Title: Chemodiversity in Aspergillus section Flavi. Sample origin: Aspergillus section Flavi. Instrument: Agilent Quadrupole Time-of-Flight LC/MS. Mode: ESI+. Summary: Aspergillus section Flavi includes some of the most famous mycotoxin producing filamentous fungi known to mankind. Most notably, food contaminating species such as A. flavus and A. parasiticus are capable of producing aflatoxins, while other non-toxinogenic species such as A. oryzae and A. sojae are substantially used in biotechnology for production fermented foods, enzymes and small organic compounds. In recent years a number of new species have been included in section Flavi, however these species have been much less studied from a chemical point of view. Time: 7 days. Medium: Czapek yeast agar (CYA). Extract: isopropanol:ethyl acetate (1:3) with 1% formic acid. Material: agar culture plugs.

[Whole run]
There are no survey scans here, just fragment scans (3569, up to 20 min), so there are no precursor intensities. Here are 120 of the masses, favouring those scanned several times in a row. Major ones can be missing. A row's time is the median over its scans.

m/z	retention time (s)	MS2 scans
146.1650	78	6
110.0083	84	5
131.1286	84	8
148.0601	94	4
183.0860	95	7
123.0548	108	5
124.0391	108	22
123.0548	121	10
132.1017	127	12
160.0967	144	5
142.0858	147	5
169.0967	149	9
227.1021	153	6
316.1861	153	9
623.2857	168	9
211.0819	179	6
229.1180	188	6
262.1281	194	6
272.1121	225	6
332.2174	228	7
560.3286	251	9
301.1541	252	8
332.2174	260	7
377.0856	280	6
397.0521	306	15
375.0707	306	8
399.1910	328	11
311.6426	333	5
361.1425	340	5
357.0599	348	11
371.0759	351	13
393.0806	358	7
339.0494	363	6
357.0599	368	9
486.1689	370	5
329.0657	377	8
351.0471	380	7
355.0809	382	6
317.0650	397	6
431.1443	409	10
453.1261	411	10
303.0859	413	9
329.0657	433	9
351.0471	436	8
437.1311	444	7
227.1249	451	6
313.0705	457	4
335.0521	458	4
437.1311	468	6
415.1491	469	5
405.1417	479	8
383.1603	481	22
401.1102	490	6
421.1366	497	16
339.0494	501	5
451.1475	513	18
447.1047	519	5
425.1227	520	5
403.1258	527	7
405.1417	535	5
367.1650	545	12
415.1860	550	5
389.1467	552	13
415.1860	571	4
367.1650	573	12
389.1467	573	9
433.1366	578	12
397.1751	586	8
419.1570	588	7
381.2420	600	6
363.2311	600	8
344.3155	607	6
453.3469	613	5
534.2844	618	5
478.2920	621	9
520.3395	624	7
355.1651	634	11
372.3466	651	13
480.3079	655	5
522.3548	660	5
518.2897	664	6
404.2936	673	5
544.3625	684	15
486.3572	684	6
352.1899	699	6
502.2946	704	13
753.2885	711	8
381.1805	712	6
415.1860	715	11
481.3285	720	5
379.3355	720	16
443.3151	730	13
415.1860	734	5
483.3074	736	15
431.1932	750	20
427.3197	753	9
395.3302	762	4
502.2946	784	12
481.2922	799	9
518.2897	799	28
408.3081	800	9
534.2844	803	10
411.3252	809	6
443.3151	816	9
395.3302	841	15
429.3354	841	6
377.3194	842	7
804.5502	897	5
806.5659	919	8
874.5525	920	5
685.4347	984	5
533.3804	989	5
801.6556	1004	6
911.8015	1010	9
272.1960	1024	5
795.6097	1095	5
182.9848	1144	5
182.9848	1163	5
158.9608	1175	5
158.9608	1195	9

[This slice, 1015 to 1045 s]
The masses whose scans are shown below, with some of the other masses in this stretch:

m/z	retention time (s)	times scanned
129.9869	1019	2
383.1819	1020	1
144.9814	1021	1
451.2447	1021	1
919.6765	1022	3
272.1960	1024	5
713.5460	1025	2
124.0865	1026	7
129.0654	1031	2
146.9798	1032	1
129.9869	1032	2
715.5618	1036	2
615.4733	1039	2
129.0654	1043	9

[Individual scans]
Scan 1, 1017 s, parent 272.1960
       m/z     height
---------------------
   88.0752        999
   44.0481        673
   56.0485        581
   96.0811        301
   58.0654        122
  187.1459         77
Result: Tentative composition C13H26N3O3+. A better scan would help confirm this. Estimated probability 0.67.
Peak formulas, by exact mass: 56.0485 C3H6N+ | 58.0654 C3H8N+ | 88.0752 C4H10NO+ | 96.0811 C6H10N+

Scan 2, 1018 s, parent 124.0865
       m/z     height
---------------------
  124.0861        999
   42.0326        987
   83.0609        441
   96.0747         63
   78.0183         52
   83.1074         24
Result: Ion formula C6H10N3+; adduct and structure open. A better scan would help confirm this.

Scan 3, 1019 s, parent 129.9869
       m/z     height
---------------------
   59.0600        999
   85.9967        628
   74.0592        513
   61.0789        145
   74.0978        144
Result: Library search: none. Formula: undetermined. Neutral losses: CO2 to 85.9967.

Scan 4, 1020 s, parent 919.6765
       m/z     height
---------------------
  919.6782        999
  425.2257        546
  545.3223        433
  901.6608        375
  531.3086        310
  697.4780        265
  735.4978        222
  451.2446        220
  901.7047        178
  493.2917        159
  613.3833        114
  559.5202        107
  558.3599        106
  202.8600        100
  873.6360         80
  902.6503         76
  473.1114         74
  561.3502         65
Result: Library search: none. Formula: undetermined. Neutral losses: NH3 to 902.6503, C2H6O to 873.6360.

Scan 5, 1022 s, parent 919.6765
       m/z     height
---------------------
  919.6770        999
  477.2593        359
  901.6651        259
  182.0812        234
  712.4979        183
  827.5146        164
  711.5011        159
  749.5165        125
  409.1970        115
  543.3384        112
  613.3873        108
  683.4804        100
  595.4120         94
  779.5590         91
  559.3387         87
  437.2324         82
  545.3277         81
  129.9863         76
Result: Tentative composition C56H91N2O8+. Estimated probability 0.57.
Peak formulas, by exact mass: 182.0812 C9H12NO3+ | 409.1970 C20H29N2O7+ | 437.2324 C27H33O5+ | 477.2593 C25H37N2O7+ | 712.4979 C42H68N2O7+• | 901.6651 C56H89N2O7+ loss of H2O | 919.6770 C56H91N2O8+ (precursor)

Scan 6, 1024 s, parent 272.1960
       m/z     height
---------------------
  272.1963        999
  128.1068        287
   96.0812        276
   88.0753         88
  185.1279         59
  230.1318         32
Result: Tentative composition C13H26N3O3+. A better scan would help confirm this. Estimated probability 0.74.
Peak formulas, by exact mass: 88.0753 C4H10NO+ | 96.0812 C6H10N+ | 128.1068 C7H14NO+ | 185.1279 C9H17N2O2+ loss of C4H9NO | 272.1963 C13H26N3O3+ (precursor)

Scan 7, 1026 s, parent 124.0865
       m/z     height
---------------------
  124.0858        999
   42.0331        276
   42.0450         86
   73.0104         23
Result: Likely formula C6H9N3 ([M+H]+, ion C6H10N3+). Estimated probability 0.78.
Possible structures for C6H9N3 [M+H]+ (probability): benzene-1,3,5-triamine, Nc1cc(N)cc(N)c1 0.34 | benzene-1,2,4-triamine, Nc1ccc(N)c(N)c1 0.04 | 2-amino-4,6-dimethylpyrimidine, Cc1cc(C)nc(N)n1 0.03 | something else 0.59
Peak formulas, by exact mass: 42.0331 C2H4N+ loss of C4H6N2 | 124.0858 C6H10N3+ (precursor)

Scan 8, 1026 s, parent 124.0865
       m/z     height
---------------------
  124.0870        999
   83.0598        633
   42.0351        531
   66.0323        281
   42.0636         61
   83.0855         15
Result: Ion formula C6H10N3+; adduct and structure open.

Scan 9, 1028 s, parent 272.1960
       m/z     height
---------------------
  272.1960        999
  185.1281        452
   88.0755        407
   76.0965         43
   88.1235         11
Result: Likely formula C13H25N3O3 ([M+H]+, ion C13H26N3O3+). A better scan would help confirm this. Estimated probability 0.73.
Peak formulas, by exact mass: 88.0755 C4H10NO+ | 185.1281 C9H17N2O2+ loss of C4H9NO | 272.1960 C13H26N3O3+ (precursor)

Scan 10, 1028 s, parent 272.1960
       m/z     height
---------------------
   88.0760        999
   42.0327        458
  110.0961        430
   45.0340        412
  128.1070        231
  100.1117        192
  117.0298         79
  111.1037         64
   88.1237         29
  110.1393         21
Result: Likely formula C13H25N3O3 ([M+H]+, ion C13H26N3O3+). A better scan would help confirm this. Estimated probability 0.73.
Peak formulas, by exact mass: 45.0340 C2H5O+ | 88.0760 C4H10NO+ | 100.1117 C6H14N+ | 110.0961 C7H12N+ | 117.0298 C3H5N2O3+ | 128.1070 C7H14NO+

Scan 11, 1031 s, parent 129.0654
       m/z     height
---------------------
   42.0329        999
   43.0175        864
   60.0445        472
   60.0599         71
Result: Ion formula C5H9N2O2+; adduct and structure open. A better scan would help confirm this. Estimated probability 0.98.
Peak formulas, by exact mass: 42.0329 C2H4N+ loss of C3H5NO2 | 43.0175 C2H3O+ loss of C3H6N2O | 60.0445 C2H6NO+ loss of C3H3NO

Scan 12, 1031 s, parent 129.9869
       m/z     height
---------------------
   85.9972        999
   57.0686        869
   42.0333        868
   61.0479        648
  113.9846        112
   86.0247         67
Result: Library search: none. Formula: undetermined. Neutral losses: CO2 to 85.9972.

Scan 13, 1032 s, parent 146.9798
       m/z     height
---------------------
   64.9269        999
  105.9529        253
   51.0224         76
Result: Likely inorganic or metal-containing ion. Estimated probability 0.65.

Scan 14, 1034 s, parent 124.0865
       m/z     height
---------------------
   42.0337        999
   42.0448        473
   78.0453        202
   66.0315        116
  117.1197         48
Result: Likely formula C6H9N3 ([M+H]+, ion C6H10N3+). Estimated probability 0.74.
Possible structures for C6H9N3 [M+H]+ (probability): 2-amino-4,6-dimethylpyrimidine, Cc1cc(C)nc(N)n1 0.33 | 2,5-dimethylpyrimidin-4-amine, Cc1ncc(C)c(N)n1 0.05 | something else 0.62
Peak formulas, by exact mass: 42.0337 C2H4N+ loss of C4H6N2

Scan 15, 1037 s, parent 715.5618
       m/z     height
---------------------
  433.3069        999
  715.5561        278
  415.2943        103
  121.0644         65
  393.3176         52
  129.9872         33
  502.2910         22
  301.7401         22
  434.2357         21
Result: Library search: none. Tentative formulas, best first: C43H75N2O6+ 0.16. Low-mass fragments fit 121.0644 C8H9O+.

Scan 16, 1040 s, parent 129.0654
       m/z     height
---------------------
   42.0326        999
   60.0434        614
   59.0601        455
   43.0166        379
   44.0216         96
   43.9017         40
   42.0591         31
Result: Ion formula C5H9N2O2+; adduct and structure open. A better scan would help confirm this.

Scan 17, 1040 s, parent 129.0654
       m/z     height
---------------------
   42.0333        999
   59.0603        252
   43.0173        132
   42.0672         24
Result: Tentative composition C5H9N2O2+. Estimated probability 0.51.
Possible structures (probability): CC(=O)NCC(N)C(=O)O as [M+H-H2O]+ 0.09 | N-(2-oxoazetidin-3-yl)acetamide, CC(=O)NC1CNC1=O as [M+H]+ 0.04 | something else 0.87
Peak formulas, by exact mass: 42.0333 C2H4N+ loss of C3H5NO2 | 43.0173 C2H3O+ loss of C3H6N2O | 59.0603 C2H7N2+ loss of C3H2O2

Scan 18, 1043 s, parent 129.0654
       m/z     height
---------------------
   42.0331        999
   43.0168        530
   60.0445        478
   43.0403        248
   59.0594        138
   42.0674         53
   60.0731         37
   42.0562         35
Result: Tentative composition C5H9N2O2+. Estimated probability 0.51.
Possible structures (probability): CC(=O)NCC(N)C(=O)O as [M+H-H2O]+ 0.09 | N-(2-oxoazetidin-3-yl)acetamide, CC(=O)NC1CNC1=O as [M+H]+ 0.04 | something else 0.87
Peak formulas, by exact mass: 42.0331 C2H4N+ loss of C3H5NO2 | 43.0168 C2H3O+ loss of C3H6N2O | 59.0594 C2H7N2+ loss of C3H2O2 | 60.0445 C2H6NO+ loss of C3H3NO

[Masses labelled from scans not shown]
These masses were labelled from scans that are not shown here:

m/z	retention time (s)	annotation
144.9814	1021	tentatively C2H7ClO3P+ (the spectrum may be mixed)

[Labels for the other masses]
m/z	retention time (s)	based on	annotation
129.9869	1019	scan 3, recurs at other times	unlabelled (perhaps background, or a peak's tail)
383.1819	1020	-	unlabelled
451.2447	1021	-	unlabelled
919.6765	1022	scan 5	tentatively C56H91N2O8+
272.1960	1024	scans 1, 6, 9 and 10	probably C13H25N3O3 [M+H]+
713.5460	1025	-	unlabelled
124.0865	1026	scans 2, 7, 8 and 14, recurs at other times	probably C6H9N3 [M+H]+ (perhaps background, or a peak's tail)
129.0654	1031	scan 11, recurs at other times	probably C5H9N2O2+ (perhaps background, or a peak's tail)
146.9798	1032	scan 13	probably an inorganic or metal-containing ion
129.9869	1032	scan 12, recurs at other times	unlabelled (perhaps background, or a peak's tail)
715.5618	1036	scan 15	unlabelled
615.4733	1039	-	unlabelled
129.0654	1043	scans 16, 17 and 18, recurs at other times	probably C5H9N2O2+ (perhaps background, or a peak's tail)